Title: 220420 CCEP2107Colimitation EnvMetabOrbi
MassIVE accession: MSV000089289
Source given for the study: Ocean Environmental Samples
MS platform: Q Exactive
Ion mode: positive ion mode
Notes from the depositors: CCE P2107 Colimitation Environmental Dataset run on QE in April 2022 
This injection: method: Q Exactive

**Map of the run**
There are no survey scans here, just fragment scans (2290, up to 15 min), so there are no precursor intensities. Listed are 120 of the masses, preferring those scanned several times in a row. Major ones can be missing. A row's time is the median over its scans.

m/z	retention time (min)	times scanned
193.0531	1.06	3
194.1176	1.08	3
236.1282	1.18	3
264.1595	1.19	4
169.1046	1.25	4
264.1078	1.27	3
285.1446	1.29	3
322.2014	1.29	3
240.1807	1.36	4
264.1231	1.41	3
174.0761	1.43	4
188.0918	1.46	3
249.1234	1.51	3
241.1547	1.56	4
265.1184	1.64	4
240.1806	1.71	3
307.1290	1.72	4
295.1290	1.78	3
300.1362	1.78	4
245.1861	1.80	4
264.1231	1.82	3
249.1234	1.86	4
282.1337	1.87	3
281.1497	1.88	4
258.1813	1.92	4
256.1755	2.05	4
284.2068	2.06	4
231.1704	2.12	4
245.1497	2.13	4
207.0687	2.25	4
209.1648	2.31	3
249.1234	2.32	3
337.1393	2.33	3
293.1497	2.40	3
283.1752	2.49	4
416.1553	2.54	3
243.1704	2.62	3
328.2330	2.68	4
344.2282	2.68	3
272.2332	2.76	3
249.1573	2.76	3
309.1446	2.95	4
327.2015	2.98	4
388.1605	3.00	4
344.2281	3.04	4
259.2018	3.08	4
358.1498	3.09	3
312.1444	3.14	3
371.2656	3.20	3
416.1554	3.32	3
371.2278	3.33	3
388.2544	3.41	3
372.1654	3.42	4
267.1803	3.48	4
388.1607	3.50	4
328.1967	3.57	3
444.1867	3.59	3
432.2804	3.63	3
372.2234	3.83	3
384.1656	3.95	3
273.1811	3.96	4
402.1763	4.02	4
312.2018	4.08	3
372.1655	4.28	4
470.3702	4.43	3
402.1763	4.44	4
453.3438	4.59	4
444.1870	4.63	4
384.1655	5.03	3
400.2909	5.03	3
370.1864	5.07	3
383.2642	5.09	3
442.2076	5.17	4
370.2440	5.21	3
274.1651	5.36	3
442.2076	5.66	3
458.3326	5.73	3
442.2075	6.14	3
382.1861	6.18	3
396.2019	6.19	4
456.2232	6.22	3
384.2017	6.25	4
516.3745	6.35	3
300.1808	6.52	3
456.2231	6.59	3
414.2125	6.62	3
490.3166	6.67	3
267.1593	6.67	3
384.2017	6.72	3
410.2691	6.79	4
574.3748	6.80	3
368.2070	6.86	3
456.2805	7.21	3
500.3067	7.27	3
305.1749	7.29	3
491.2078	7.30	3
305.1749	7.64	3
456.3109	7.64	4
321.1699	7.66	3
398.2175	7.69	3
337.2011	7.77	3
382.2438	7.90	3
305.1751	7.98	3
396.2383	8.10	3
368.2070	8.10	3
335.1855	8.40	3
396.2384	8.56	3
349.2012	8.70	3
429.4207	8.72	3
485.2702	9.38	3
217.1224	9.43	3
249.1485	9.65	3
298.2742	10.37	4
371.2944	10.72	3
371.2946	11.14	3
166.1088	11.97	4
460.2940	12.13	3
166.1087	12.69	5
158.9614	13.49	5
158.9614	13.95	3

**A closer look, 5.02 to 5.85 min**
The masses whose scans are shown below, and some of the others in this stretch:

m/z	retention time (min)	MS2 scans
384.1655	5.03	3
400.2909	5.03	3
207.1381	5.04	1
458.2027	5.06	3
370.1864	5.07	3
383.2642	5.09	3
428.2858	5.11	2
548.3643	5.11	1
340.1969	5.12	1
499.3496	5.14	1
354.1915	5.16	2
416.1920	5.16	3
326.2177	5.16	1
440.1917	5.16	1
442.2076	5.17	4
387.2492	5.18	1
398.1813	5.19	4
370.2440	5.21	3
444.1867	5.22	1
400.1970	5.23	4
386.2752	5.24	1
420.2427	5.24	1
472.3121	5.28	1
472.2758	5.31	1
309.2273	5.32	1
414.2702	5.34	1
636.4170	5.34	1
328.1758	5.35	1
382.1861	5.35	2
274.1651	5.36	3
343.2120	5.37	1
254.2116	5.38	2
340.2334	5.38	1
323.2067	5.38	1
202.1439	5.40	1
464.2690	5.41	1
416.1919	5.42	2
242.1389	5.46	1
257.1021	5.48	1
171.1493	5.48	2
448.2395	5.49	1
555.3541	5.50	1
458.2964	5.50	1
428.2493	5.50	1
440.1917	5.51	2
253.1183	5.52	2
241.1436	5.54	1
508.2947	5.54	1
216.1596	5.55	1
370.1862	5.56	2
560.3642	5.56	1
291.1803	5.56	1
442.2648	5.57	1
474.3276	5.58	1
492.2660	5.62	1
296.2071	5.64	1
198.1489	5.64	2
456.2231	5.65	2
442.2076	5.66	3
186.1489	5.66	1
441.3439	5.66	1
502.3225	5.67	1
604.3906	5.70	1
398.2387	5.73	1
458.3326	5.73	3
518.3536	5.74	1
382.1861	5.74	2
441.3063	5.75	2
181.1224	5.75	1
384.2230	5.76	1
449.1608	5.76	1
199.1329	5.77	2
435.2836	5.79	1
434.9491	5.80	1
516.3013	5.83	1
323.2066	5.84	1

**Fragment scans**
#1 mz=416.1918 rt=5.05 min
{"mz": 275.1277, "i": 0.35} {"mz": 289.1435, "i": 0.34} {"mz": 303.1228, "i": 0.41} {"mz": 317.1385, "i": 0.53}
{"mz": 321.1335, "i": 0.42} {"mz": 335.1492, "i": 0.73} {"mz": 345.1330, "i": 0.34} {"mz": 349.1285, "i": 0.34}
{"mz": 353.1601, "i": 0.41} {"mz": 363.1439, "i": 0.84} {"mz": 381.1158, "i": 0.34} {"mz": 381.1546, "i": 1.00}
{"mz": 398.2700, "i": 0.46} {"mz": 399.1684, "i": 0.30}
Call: Composition C19H30NO9+; not identified further.
Peak formulas, by exact mass:
  m/z 275.1277 C16H19O4+
  m/z 289.1435 C17H21O4+
  m/z 303.1228 C17H19O5+
  m/z 317.1385 C18H21O5+
  m/z 321.1335 C17H21O6+
  m/z 335.1492 C18H23O6+
  m/z 345.1330 C19H21O6+
  m/z 349.1285 C18H21O7+
  m/z 353.1601 C18H25O7+ (loss of CH5NO2)
  m/z 363.1439 C19H23O7+ (loss of 2 H2O + NH3)
  m/z 381.1546 C19H25O8+ (loss of H2O + NH3)

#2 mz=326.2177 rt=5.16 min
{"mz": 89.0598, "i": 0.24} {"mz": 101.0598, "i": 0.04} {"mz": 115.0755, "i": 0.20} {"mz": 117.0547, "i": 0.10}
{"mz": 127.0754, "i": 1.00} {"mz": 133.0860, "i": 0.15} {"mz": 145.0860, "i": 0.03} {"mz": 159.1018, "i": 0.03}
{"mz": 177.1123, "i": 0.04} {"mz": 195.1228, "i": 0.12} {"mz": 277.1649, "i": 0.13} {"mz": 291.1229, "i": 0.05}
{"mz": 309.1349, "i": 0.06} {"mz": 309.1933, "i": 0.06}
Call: C14H32NO7+; most likely C14H28O7 as [M+NH4]+. No structure assigned.
Peak formulas, by exact mass:
  m/z 89.0598 C4H9O2+
  m/z 115.0755 C6H11O2+
  m/z 117.0547 C5H9O3+
  m/z 127.0754 C7H11O2+
  m/z 133.0860 C6H13O3+ (loss of C8H19NO4)
  m/z 177.1123 C8H17O4+ (loss of C6H15NO3)
  m/z 195.1228 C8H19O5+ (loss of C6H13NO2)
  m/z 277.1649 C13H25O6+

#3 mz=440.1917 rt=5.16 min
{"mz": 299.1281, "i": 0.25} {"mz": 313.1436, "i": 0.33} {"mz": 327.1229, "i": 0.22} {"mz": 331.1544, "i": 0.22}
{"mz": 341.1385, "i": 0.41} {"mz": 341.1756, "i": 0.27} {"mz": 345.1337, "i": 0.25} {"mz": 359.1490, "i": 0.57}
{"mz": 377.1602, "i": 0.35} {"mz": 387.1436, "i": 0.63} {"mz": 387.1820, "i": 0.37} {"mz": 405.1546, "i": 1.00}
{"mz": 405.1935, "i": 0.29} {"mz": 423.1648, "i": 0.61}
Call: C21H30NO9+; most likely C21H26O9 as [M+NH4]+. No structure assigned.
Peak formulas, by exact mass:
  m/z 299.1281 C18H19O4+
  m/z 313.1436 C19H21O4+
  m/z 327.1229 C19H19O5+
  m/z 331.1544 C19H23O5+ (loss of C2H7NO4)
  m/z 341.1385 C20H21O5+
  m/z 345.1337 C19H21O6+
  m/z 359.1490 C20H23O6+
  m/z 377.1602 C20H25O7+ (loss of CH5NO2)
  m/z 387.1436 C21H23O7+ (loss of 2 H2O + NH3)
  m/z 405.1546 C21H25O8+ (loss of H2O + NH3)
  m/z 423.1648 C21H27O9+ (loss of NH3)

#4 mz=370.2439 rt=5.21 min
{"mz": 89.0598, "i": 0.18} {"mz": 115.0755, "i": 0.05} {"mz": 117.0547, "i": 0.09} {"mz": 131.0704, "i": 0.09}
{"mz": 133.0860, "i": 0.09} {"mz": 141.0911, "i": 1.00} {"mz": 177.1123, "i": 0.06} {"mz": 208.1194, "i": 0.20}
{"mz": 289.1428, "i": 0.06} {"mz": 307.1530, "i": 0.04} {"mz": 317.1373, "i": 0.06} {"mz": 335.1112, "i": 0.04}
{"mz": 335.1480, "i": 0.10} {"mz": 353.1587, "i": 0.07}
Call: C16H36NO8+; most likely C16H32O8 as [M+NH4]+. No structure assigned.
Peak formulas, by exact mass:
  m/z 89.0598 C4H9O2+
  m/z 115.0755 C6H11O2+
  m/z 117.0547 C5H9O3+
  m/z 131.0704 C6H11O3+
  m/z 133.0860 C6H13O3+
  m/z 141.0911 C8H13O2+
  m/z 177.1123 C8H17O4+ (loss of C8H19NO4)

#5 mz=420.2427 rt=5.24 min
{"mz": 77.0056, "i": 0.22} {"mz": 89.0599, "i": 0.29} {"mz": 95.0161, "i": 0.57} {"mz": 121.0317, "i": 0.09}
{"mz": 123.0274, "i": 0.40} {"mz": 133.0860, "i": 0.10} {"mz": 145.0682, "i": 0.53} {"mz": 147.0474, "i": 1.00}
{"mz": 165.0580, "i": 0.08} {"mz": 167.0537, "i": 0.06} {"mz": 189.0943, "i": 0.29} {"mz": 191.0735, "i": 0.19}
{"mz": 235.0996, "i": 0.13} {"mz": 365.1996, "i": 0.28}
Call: Small ions: 133.0860 C6H13O3+, 89.0599 C4H9O2+. Commonly read as 89.0599 (polyethylene glycol unit), though other structures fit.

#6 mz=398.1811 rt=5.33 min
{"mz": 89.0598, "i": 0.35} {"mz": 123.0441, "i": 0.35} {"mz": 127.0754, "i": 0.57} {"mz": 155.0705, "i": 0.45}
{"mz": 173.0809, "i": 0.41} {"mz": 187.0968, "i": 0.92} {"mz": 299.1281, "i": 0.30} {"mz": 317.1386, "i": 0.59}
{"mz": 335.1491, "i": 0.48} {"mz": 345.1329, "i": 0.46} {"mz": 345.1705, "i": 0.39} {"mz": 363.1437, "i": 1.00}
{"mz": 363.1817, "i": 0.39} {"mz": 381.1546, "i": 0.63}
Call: C19H28NO8+; most likely C19H24O8 as [M+NH4]+. No structure assigned.
Peak formulas, by exact mass:
  m/z 89.0598 C4H9O2+
  m/z 123.0441 C7H7O2+
  m/z 127.0754 C7H11O2+
  m/z 155.0705 C8H11O3+
  m/z 173.0809 C8H13O4+
  m/z 187.0968 C9H15O4+
  m/z 299.1281 C18H19O4+
  m/z 317.1386 C18H21O5+
  m/z 335.1491 C18H23O6+ (loss of CH5NO2)
  m/z 345.1329 C19H21O6+ (loss of 2 H2O + NH3)
  m/z 363.1437 C19H23O7+ (loss of H2O + NH3)
  m/z 381.1546 C19H25O8+ (loss of NH3)

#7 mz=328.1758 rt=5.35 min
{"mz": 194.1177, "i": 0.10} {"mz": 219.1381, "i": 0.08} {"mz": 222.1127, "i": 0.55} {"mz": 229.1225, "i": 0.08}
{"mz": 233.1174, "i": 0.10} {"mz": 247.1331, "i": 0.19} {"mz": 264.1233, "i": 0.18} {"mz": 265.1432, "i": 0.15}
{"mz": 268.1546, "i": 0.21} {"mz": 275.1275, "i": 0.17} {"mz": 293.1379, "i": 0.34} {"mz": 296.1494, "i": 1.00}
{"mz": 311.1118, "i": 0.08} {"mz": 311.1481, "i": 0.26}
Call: C16H26NO6+; most likely C16H25NO6 as [M+H]+. No structure assigned.
Peak formulas, by exact mass:
  m/z 194.1177 C11H16NO2+ (loss of C5H10O4)
  m/z 219.1381 C14H19O2+ (loss of C2H7NO4)
  m/z 222.1127 C12H16NO3+ (loss of C4H10O3)
  m/z 229.1225 C15H17O2+
  m/z 233.1174 C14H17O3+
  m/z 247.1331 C15H19O3+
  m/z 264.1233 C14H18NO4+
  m/z 265.1432 C15H21O4+ (loss of CH5NO2)
  m/z 268.1546 C14H22NO4+ (loss of C2H4O2)
  m/z 275.1275 C16H19O4+ (loss of 2 H2O + NH3)
  m/z 293.1379 C16H21O5+ (loss of H2O + NH3)
  m/z 296.1494 C15H22NO5+ (loss of CH4O)

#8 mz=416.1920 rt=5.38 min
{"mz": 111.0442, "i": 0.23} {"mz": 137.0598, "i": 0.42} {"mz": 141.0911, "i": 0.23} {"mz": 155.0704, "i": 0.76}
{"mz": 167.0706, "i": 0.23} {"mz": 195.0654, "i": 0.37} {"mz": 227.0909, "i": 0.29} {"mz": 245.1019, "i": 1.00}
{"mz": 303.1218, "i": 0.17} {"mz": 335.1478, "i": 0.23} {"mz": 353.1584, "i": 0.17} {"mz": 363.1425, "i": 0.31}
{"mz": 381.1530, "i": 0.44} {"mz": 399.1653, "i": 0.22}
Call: C19H30NO9+; most likely C19H26O9 as [M+NH4]+. No structure assigned.
Peak formulas, by exact mass:
  m/z 111.0442 C6H7O2+
  m/z 137.0598 C8H9O2+
  m/z 141.0911 C8H13O2+
  m/z 155.0704 C8H11O3+
  m/z 167.0706 C9H11O3+
  m/z 195.0654 C10H11O4+
  m/z 227.0909 C11H15O5+ (loss of C8H15NO4)
  m/z 245.1019 C11H17O6+ (loss of C8H13NO3)
  m/z 399.1653 C19H27O9+ (loss of NH3)

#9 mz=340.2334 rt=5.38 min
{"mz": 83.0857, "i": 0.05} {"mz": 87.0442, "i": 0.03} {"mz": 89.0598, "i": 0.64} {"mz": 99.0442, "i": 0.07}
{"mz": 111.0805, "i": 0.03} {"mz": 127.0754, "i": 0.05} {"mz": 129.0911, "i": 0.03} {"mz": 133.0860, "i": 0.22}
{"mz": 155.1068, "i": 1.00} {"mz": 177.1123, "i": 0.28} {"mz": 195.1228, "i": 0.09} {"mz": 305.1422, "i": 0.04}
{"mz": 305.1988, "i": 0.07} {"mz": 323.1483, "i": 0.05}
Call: C15H34NO7+; most likely C15H30O7 as [M+NH4]+. No structure assigned.
Peak formulas, by exact mass:
  m/z 83.0857 C6H11+
  m/z 89.0598 C4H9O2+
  m/z 99.0442 C5H7O2+
  m/z 127.0754 C7H11O2+
  m/z 133.0860 C6H13O3+
  m/z 155.1068 C9H15O2+
  m/z 177.1123 C8H17O4+ (loss of C7H17NO3)
  m/z 195.1228 C8H19O5+ (loss of C7H15NO2)

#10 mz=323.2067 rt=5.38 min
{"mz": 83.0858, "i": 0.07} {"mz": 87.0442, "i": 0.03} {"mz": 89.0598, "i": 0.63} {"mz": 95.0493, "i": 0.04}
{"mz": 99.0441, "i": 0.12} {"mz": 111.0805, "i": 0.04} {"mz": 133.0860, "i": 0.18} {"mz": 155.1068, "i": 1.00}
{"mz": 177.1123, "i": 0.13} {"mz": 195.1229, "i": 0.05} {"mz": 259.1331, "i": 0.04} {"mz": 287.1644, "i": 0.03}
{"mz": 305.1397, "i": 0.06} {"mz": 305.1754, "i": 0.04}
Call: Comes out with scan 9, and the two masses fit one molecule, C15H30O7, as [M+NH4]+ there and [M+H]+ here. That would make the ion C15H31O7+.
Peak formulas, by exact mass:
  m/z 83.0858 C6H11+
  m/z 89.0598 C4H9O2+
  m/z 99.0441 C5H7O2+
  m/z 111.0805 C7H11O+
  m/z 133.0860 C6H13O3+ (loss of C9H18O4)
  m/z 155.1068 C9H15O2+
  m/z 177.1123 C8H17O4+ (loss of C7H14O3)
  m/z 195.1229 C8H19O5+ (loss of C7H12O2)

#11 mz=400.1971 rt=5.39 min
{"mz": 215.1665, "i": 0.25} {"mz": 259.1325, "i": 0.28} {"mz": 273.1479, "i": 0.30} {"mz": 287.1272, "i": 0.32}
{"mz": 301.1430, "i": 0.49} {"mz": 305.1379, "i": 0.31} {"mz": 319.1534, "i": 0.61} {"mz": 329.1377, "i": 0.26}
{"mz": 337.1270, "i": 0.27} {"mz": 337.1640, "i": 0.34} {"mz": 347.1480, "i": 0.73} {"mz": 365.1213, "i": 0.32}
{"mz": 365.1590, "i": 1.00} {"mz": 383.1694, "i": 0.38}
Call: Composition C19H30NO8+; not identified further.
Peak formulas, by exact mass:
  m/z 215.1665 C15H21N+•
  m/z 259.1325 C16H19O3+
  m/z 273.1479 C17H21O3+
  m/z 287.1272 C17H19O4+
  m/z 301.1430 C18H21O4+
  m/z 305.1379 C17H21O5+
  m/z 319.1534 C18H23O5+
  m/z 329.1377 C19H21O5+
  m/z 337.1640 C18H25O6+ (loss of CH5NO2)
  m/z 365.1590 C19H25O7+ (loss of H2O + NH3)
  m/z 383.1694 C19H27O8+ (loss of NH3)

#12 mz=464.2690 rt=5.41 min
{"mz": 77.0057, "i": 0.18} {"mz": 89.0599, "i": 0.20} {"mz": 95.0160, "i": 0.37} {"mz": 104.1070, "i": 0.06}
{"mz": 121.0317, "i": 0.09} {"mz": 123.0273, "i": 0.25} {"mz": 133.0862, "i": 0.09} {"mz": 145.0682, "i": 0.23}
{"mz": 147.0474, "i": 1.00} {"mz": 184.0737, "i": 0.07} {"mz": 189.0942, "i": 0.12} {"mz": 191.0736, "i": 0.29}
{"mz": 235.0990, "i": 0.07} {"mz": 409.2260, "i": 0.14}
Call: Small ions: 133.0862 C6H13O3+, 104.1070 C5H14NO+, 89.0599 C4H9O2+. Commonly read as 89.0599 (polyethylene glycol unit), though other structures fit.

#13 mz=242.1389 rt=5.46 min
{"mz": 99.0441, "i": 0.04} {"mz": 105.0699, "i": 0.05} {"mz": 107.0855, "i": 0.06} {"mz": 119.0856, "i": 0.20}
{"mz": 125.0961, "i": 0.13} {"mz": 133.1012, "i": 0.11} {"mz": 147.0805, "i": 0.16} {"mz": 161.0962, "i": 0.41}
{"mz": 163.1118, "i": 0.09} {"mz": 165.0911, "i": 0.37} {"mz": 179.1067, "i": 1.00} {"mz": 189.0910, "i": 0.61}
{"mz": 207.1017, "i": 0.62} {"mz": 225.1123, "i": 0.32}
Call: Composition C12H20NO4+; not identified further.
Peak formulas, by exact mass:
  m/z 99.0441 C5H7O2+ (loss of C7H13NO2)
  m/z 105.0699 C8H9+ (loss of C4H11NO4)
  m/z 107.0855 C8H11+ (loss of C4H9NO4)
  m/z 119.0856 C9H11+ (loss of C3H9NO4)
  m/z 125.0961 C8H13O+ (loss of C4H7NO3)
  m/z 133.1012 C10H13+ (loss of C2H7NO4)
  m/z 147.0805 C10H11O+
  m/z 161.0962 C11H13O+
  m/z 163.1118 C11H15O+ (loss of CH5NO3)
  m/z 165.0911 C10H13O2+ (loss of C2H7NO2)
  m/z 179.1067 C11H15O2+ (loss of CH5NO2)
  m/z 189.0910 C12H13O2+ (loss of 2 H2O + NH3)
  m/z 207.1017 C12H15O3+ (loss of H2O + NH3)
  m/z 225.1123 C12H17O4+ (loss of NH3)

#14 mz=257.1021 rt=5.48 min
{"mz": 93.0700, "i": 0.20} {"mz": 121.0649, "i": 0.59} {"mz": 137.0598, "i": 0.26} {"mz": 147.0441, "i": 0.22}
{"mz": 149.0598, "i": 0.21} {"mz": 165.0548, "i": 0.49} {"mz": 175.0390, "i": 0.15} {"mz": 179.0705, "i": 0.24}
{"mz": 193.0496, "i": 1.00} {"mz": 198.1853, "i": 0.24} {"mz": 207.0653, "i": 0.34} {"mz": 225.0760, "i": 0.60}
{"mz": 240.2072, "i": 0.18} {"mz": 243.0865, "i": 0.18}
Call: C12H17O6+; most likely C12H16O6 as [M+H]+. No structure assigned.
Peak formulas, by exact mass:
  m/z 93.0700 C7H9+ (loss of C5H8O6)
  m/z 121.0649 C8H9O+ (loss of C4H8O5)
  m/z 137.0598 C8H9O2+ (loss of C4H8O4)
  m/z 147.0441 C9H7O2+
  m/z 149.0598 C9H9O2+ (loss of C3H8O4)
  m/z 165.0548 C9H9O3+ (loss of C3H8O3)
  m/z 175.0390 C10H7O3+
  m/z 179.0705 C10H11O3+ (loss of C2H6O3)
  m/z 193.0496 C10H9O4+
  m/z 207.0653 C11H11O4+
  m/z 225.0760 C11H13O5+ (loss of CH4O)
  m/z 243.0865 C11H15O6+ (loss of CH2)

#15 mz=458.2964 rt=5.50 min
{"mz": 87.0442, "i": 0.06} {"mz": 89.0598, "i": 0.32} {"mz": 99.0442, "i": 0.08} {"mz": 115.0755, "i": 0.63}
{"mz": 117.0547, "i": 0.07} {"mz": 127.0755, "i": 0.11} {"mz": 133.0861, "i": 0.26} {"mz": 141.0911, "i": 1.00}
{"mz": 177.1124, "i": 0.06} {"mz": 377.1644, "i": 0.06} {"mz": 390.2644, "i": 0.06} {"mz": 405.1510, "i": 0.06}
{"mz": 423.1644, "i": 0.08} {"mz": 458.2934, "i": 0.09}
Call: Ion formula probably C20H44NO10+.
Peak formulas, by exact mass:
  m/z 87.0442 C4H7O2+
  m/z 89.0598 C4H9O2+
  m/z 99.0442 C5H7O2+
  m/z 115.0755 C6H11O2+
  m/z 117.0547 C5H9O3+
  m/z 127.0755 C7H11O2+
  m/z 133.0861 C6H13O3+
  m/z 141.0911 C8H13O2+
  m/z 177.1124 C8H17O4+
  m/z 458.2934 C20H44NO10+ (precursor)

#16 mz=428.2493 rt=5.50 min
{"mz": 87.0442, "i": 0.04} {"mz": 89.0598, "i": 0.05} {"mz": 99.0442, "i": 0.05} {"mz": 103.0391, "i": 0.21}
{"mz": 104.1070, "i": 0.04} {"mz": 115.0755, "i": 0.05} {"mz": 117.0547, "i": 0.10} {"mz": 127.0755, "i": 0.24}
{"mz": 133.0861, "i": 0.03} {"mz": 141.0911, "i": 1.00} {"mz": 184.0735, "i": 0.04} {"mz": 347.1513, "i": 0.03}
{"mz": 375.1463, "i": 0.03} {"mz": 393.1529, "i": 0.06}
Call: C18H38NO10+; most likely C18H34O10 as [M+NH4]+. No structure assigned.
Peak formulas, by exact mass:
  m/z 89.0598 C4H9O2+
  m/z 99.0442 C5H7O2+
  m/z 103.0391 C4H7O3+
  m/z 115.0755 C6H11O2+
  m/z 117.0547 C5H9O3+
  m/z 127.0755 C7H11O2+
  m/z 141.0911 C8H13O2+

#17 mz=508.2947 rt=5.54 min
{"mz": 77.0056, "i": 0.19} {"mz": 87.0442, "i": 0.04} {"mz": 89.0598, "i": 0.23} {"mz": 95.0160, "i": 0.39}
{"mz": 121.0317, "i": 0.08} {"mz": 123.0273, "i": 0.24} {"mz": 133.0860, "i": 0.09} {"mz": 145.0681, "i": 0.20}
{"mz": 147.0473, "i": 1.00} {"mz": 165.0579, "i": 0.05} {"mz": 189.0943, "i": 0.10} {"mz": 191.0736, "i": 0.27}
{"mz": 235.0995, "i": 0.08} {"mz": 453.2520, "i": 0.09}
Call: Small ions: 133.0860 C6H13O3+, 89.0598 C4H9O2+. Commonly read as 89.0598 (polyethylene glycol unit), though other structures fit. Tentative formulas, best first: C24H46NO8S+ 0.10.

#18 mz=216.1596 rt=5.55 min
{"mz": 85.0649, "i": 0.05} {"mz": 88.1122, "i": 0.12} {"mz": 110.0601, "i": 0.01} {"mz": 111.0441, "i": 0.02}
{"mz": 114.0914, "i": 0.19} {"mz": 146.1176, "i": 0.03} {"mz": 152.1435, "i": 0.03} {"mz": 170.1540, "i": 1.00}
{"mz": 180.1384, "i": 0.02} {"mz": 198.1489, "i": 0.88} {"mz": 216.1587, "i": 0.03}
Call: C11H22NO3+; most likely C11H21NO3 as [M+H]+. No structure assigned. Likely class: Fatty Acyls.
Ranked candidates for C11H21NO3 [M+H]+:
  6-oxo-6-(pentylamino)hexanoic acid, CCCCCNC(=O)CCCCC(=O)O (0.39)
  6-(3-methylbutylamino)-6-oxohexanoic acid, CC(C)CCNC(=O)CCCCC(=O)O (0.19)
  6-(2-methylbutylamino)-6-oxohexanoic acid, CCC(C)CNC(=O)CCCCC(=O)O (0.09)
  not listed (0.33)
Peak formulas, by exact mass:
  m/z 85.0649 C5H9O+ (loss of C6H13NO2)
  m/z 88.1122 C5H14N+ (loss of C6H8O3)
  m/z 114.0914 C6H12NO+ (loss of C5H10O2)
  m/z 170.1540 C10H20NO+ (loss of CH2O2)
  m/z 198.1489 C11H20NO2+ (loss of H2O)
  m/z 216.1587 C11H22NO3+ (precursor)

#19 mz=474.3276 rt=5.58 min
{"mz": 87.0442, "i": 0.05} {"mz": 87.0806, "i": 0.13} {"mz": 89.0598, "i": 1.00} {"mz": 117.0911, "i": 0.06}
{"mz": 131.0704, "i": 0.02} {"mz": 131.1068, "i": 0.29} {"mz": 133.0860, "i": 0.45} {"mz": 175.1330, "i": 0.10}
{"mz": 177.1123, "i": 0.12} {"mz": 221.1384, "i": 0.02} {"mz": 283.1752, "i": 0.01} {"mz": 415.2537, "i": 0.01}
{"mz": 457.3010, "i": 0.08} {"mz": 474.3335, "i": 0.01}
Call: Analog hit: undecaethylene glycol | OCCOCCOCCOCCOCCOCCOCCOCCOCCOCCOCCO | [M+NH4]+ | delta -46.0055 | -CH2O2. Formula C21H44O10, [M+NH4]+. The formula is firmer than the structure.
Peak formulas, by exact mass:
  m/z 87.0442 C4H7O2+
  m/z 87.0806 C5H11O+
  m/z 89.0598 C4H9O2+
  m/z 131.0704 C6H11O3+
  m/z 131.1068 C7H15O2+
  m/z 133.0860 C6H13O3+
  m/z 175.1330 C9H19O3+
  m/z 177.1123 C8H17O4+
  m/z 221.1384 C10H21O5+
  m/z 457.3010 C21H45O10+ (loss of NH3)

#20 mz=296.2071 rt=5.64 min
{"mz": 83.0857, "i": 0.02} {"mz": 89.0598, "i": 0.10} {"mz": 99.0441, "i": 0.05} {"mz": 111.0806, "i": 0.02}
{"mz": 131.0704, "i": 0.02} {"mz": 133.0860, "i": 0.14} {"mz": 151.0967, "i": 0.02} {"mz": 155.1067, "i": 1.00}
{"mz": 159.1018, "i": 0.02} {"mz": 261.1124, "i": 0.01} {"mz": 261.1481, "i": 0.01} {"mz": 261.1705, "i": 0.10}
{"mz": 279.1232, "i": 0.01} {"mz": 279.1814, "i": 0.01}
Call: C13H30NO6+; most likely C13H26O6 as [M+NH4]+. No structure assigned.
Peak formulas, by exact mass:
  m/z 89.0598 C4H9O2+
  m/z 99.0441 C5H7O2+
  m/z 133.0860 C6H13O3+ (loss of C7H17NO3)
  m/z 155.1067 C9H15O2+
  m/z 261.1705 C13H25O5+ (loss of H2O + NH3)

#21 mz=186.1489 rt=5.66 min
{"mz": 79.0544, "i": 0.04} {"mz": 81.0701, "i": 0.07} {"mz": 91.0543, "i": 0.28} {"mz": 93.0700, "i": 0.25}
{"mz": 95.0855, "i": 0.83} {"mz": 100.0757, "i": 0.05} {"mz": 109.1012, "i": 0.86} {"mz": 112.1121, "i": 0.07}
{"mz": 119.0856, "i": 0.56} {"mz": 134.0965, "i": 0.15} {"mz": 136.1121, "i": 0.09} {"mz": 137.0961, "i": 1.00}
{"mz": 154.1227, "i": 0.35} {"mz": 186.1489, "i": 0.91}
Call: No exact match. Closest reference: gabapentin, NCC1(CC(=O)O)CCCCC1 ([M+H]+ 172.1332), shifted by +14.0157 (+CH2). So [M+H]+ of C10H19NO2. The link is tentative.
Peak formulas, by exact mass:
  m/z 79.0544 C6H7+
  m/z 81.0701 C6H9+ (loss of C4H11NO2)
  m/z 91.0543 C7H7+
  m/z 93.0700 C7H9+
  m/z 95.0855 C7H11+ (loss of C3H9NO2)
  m/z 109.1012 C8H13+ (loss of C2H7NO2)
  m/z 112.1121 C7H14N+ (loss of C3H6O2)
  m/z 119.0856 C9H11+
  m/z 136.1121 C9H14N+
  m/z 137.0961 C9H13O+
  m/z 154.1227 C9H16NO+ (loss of CH4O)
  m/z 186.1489 C10H20NO2+ (precursor)

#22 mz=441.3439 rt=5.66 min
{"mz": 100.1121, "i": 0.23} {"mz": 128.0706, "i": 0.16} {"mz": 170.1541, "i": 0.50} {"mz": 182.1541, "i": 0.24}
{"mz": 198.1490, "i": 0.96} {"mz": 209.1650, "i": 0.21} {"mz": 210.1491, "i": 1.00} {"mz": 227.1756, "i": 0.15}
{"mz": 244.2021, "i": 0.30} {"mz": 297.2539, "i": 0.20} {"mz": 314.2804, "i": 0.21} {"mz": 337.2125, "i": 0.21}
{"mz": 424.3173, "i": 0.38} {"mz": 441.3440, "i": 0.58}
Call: C23H45N4O4+; most likely C23H44N4O4 as [M+H]+. No structure assigned.
Peak formulas, by exact mass:
  m/z 100.1121 C6H14N+
  m/z 128.0706 C6H10NO2+
  m/z 170.1541 C10H20NO+
  m/z 182.1541 C11H20NO+
  m/z 198.1490 C11H20NO2+
  m/z 209.1650 C12H21N2O+
  m/z 210.1491 C12H20NO2+
  m/z 227.1756 C12H23N2O2+
  m/z 244.2021 C12H26N3O2+ (loss of C11H19NO2)
  m/z 297.2539 C17H33N2O2+ (loss of C6H12N2O2)
  m/z 314.2804 C17H36N3O2+ (loss of C6H9NO2)
  m/z 424.3173 C23H42N3O4+ (loss of NH3)
  m/z 441.3440 C23H45N4O4+ (precursor)

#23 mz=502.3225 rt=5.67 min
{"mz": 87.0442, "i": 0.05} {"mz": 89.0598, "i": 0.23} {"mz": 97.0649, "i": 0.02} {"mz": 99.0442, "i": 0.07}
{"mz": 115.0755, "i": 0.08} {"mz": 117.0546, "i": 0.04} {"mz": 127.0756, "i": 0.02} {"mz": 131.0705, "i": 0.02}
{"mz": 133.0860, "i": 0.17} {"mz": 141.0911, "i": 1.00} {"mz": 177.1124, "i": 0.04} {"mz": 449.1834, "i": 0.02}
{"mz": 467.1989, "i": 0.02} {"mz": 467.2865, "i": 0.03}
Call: C22H48NO11+; most likely C22H44O11 as [M+NH4]+. No structure assigned.
Peak formulas, by exact mass:
  m/z 87.0442 C4H7O2+
  m/z 89.0598 C4H9O2+
  m/z 99.0442 C5H7O2+
  m/z 115.0755 C6H11O2+
  m/z 133.0860 C6H13O3+
  m/z 141.0911 C8H13O2+
  m/z 177.1124 C8H17O4+

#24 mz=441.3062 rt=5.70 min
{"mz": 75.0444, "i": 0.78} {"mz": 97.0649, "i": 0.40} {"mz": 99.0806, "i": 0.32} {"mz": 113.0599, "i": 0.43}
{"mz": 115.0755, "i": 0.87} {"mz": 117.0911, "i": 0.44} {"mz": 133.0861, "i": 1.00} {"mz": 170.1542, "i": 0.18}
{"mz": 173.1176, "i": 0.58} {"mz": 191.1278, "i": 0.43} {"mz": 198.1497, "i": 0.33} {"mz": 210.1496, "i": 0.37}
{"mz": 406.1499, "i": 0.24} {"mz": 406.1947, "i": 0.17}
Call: C21H45O9+; most likely C21H44O9 as [M+H]+. No structure assigned.
Peak formulas, by exact mass:
  m/z 75.0444 C3H7O2+
  m/z 97.0649 C6H9O+
  m/z 99.0806 C6H11O+
  m/z 113.0599 C6H9O2+
  m/z 115.0755 C6H11O2+
  m/z 117.0911 C6H13O2+
  m/z 133.0861 C6H13O3+
  m/z 173.1176 C9H17O3+
  m/z 191.1278 C9H19O4+

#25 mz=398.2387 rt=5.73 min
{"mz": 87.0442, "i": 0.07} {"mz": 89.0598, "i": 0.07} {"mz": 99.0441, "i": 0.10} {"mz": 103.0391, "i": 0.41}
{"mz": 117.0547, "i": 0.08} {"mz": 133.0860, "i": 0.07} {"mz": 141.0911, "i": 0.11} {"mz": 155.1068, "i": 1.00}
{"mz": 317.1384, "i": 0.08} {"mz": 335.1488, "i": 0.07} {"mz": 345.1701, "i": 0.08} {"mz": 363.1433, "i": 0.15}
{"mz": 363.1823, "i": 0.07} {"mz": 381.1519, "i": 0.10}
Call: C17H36NO9+; most likely C17H32O9 as [M+NH4]+. No structure assigned.
Peak formulas, by exact mass:
  m/z 87.0442 C4H7O2+
  m/z 89.0598 C4H9O2+
  m/z 99.0441 C5H7O2+
  m/z 103.0391 C4H7O3+
  m/z 117.0547 C5H9O3+
  m/z 133.0860 C6H13O3+
  m/z 141.0911 C8H13O2+
  m/z 155.1068 C9H15O2+

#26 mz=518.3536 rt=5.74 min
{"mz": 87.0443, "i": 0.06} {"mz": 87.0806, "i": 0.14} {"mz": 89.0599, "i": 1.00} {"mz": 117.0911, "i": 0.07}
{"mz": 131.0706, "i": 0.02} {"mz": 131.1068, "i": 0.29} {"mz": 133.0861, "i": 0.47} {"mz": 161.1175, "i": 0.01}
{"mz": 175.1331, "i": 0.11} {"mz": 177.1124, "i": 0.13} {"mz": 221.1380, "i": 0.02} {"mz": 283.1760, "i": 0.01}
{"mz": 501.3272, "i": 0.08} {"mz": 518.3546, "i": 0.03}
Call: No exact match. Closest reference: dodecaethylene glycol, OCCOCCOCCOCCOCCOCCOCCOCCOCCOCCOCCOCCO ([M+NH4]+ 564.3590), shifted by -46.0055 (-CH2O2). Ion C23H52NO11+, neutral C23H48O11. The formula is firmer than the structure.
Peak formulas, by exact mass:
  m/z 87.0443 C4H7O2+
  m/z 87.0806 C5H11O+
  m/z 89.0599 C4H9O2+
  m/z 117.0911 C6H13O2+
  m/z 131.0706 C6H11O3+
  m/z 131.1068 C7H15O2+
  m/z 133.0861 C6H13O3+
  m/z 175.1331 C9H19O3+
  m/z 177.1124 C8H17O4+
  m/z 221.1380 C10H21O5+
  m/z 501.3272 C23H49O11+ (loss of NH3)
  m/z 518.3546 C23H52NO11+ (precursor)

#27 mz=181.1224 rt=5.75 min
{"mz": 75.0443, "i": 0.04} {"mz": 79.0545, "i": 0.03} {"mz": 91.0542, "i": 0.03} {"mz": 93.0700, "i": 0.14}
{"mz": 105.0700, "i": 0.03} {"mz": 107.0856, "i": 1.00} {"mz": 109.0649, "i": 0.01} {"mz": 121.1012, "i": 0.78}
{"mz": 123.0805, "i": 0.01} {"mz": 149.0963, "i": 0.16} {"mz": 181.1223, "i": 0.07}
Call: Composition C11H17O2+; not identified further.
Peak formulas, by exact mass:
  m/z 75.0443 C3H7O2+ (loss of C8H10)
  m/z 93.0700 C7H9+ (loss of C4H8O2)
  m/z 107.0856 C8H11+ (loss of C3H6O2)
  m/z 121.1012 C9H13+ (loss of C2H4O2)
  m/z 149.0963 C10H13O+ (loss of CH4O)
  m/z 181.1223 C11H17O2+ (precursor)

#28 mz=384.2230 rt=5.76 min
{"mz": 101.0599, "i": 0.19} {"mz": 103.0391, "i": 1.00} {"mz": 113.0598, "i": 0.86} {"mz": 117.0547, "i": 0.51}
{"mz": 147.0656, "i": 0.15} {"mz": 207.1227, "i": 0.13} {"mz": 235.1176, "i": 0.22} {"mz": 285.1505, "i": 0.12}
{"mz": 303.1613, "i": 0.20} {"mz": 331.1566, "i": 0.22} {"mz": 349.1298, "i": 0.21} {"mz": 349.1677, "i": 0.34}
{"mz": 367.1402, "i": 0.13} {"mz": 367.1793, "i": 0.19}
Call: C16H34NO9+; most likely C16H30O9 as [M+NH4]+. No structure assigned.
Peak formulas, by exact mass:
  m/z 101.0599 C5H9O2+
  m/z 103.0391 C4H7O3+
  m/z 113.0598 C6H9O2+
  m/z 117.0547 C5H9O3+
  m/z 147.0656 C6H11O4+
  m/z 207.1227 C9H19O5+ (loss of C7H15NO4)
  m/z 235.1176 C10H19O6+ (loss of C6H15NO3)

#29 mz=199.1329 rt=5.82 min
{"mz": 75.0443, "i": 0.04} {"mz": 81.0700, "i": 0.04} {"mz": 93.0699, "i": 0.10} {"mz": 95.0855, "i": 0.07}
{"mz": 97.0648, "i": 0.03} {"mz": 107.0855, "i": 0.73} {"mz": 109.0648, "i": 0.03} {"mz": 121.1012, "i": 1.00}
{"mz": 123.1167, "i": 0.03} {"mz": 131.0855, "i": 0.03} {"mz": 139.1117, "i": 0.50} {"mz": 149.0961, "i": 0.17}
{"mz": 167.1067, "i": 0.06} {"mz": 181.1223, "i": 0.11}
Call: C11H19O3+; most likely C11H18O3 as [M+H]+. No structure assigned.
Peak formulas, by exact mass:
  m/z 75.0443 C3H7O2+ (loss of C8H12O)
  m/z 93.0699 C7H9+ (loss of C4H10O3)
  m/z 95.0855 C7H11+ (loss of C4H8O3)
  m/z 107.0855 C8H11+ (loss of C3H8O3)
  m/z 121.1012 C9H13+ (loss of C2H6O3)
  m/z 139.1117 C9H15O+ (loss of C2H4O2)
  m/z 149.0961 C10H13O+
  m/z 167.1067 C10H15O2+ (loss of CH4O)
  m/z 181.1223 C11H17O2+ (loss of H2O)

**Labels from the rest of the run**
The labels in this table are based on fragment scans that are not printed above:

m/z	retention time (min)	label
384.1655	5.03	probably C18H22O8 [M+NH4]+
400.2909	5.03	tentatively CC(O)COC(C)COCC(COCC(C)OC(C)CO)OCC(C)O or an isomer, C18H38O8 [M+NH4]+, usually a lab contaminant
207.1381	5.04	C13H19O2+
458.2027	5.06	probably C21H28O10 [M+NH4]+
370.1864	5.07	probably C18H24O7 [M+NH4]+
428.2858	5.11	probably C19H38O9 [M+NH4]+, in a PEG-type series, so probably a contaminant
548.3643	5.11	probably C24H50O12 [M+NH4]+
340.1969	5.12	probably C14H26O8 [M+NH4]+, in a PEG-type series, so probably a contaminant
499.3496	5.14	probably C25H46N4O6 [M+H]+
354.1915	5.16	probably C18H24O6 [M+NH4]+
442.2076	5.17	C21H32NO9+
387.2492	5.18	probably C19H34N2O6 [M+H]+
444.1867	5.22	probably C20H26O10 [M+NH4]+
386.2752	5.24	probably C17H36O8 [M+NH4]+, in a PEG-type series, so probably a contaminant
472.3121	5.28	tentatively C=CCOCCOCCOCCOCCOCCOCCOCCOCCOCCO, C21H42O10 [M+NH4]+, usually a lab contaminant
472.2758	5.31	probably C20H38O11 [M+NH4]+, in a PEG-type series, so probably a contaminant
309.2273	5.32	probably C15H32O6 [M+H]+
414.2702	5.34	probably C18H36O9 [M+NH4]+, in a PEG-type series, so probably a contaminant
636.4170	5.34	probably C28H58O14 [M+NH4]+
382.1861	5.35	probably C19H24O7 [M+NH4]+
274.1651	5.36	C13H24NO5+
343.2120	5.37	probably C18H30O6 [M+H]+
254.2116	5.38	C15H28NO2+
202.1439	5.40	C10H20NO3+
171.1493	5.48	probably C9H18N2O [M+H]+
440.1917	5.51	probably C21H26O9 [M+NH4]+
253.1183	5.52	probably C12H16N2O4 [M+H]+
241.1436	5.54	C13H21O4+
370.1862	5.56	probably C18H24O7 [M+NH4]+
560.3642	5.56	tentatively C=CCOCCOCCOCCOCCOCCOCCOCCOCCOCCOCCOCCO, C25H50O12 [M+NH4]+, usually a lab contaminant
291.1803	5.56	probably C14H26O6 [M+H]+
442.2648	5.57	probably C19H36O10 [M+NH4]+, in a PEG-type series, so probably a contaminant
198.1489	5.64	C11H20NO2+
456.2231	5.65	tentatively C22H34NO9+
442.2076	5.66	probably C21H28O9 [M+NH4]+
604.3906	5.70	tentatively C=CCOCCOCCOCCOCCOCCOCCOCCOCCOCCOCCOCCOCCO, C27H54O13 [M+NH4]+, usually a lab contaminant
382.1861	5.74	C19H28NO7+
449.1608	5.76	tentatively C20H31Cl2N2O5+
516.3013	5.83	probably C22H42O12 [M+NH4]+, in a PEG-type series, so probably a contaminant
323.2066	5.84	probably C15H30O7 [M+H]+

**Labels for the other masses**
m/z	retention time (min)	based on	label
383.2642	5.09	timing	probably [M+H]+ of the molecule that gives 400.2909 (tentatively CC(O)COC(C)COCC(COCC(C)OC(C)CO)OCC(C)O or an isomer), usually a lab contaminant
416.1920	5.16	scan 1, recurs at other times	C19H30NO9+ (perhaps background, or a peak's tail)
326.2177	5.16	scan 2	probably C14H28O7 [M+NH4]+, in a PEG-type series, so probably a contaminant
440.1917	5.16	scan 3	probably C21H26O9 [M+NH4]+
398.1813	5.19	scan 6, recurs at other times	probably C19H24O8 [M+NH4]+ (perhaps background, or a peak's tail)
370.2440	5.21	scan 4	probably C16H32O8 [M+NH4]+, in a PEG-type series, so probably a contaminant
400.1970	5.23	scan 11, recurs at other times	C19H30NO8+ (perhaps background, or a peak's tail)
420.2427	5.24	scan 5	no label
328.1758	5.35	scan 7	probably C16H25NO6 [M+H]+
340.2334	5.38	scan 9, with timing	probably [M+NH4]+ of the molecule that gives 323.2067 (C15H30O7)
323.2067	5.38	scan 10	probably C15H30O7 [M+H]+
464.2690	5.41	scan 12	no label
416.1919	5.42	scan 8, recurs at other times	probably C19H26O9 [M+NH4]+ (perhaps background, or a peak's tail)
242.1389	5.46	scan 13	C12H20NO4+
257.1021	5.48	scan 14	probably C12H16O6 [M+H]+
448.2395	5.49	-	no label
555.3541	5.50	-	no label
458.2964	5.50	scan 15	tentatively C20H44NO10+, in a PEG-type series, so probably a contaminant
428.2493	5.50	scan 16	probably C18H34O10 [M+NH4]+, in a PEG-type series, so probably a contaminant
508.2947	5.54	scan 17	no label
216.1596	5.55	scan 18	probably C11H21NO3 [M+H]+
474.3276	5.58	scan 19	probably C21H44O10 [M+NH4]+, in a PEG-type series, so probably a contaminant
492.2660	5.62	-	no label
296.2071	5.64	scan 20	probably C13H26O6 [M+NH4]+, in a PEG-type series, so probably a contaminant
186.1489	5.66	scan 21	probably C10H19NO2 [M+H]+
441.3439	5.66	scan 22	probably C23H44N4O4 [M+H]+
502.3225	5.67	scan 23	probably C22H44O11 [M+NH4]+, in a PEG-type series, so probably a contaminant
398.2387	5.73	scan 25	probably C17H32O9 [M+NH4]+, in a PEG-type series, so probably a contaminant
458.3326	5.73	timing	probably [M+NH4]+ of the molecule that gives 441.3063 (C21H44O9)
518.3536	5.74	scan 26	probably C23H48O11 [M+NH4]+, in a PEG-type series, so probably a contaminant
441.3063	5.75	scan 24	probably C21H44O9 [M+H]+
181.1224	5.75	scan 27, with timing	probably [M+H-H2O]+ of the molecule that gives 199.1329 (C11H18O3)
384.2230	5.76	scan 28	probably C16H30O9 [M+NH4]+, in a PEG-type series, so probably a contaminant
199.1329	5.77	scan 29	probably C11H18O3 [M+H]+
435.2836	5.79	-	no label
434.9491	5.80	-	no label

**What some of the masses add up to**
- At 5.03 min, 2 masses probably come from one molecule, tentatively CC(O)COC(C)COCC(COCC(C)OC(C)CO)OCC(C)O or an isomer (C18H38O8), usually a lab contaminant: 400.2909 [M+NH4]+ and 383.2642 [M+H]+.
- At 5.38 min, 2 masses probably come from one molecule, C15H30O7: 323.2067 [M+H]+ and 340.2334 [M+NH4]+.
- At 5.75 min, 2 masses probably come from one molecule, C21H44O9: 441.3063 [M+H]+ and 458.3326 [M+NH4]+.
- At 5.77 min, 2 masses probably come from one molecule, C11H18O3: 199.1329 [M+H]+ and 181.1224 [M+H-H2O]+.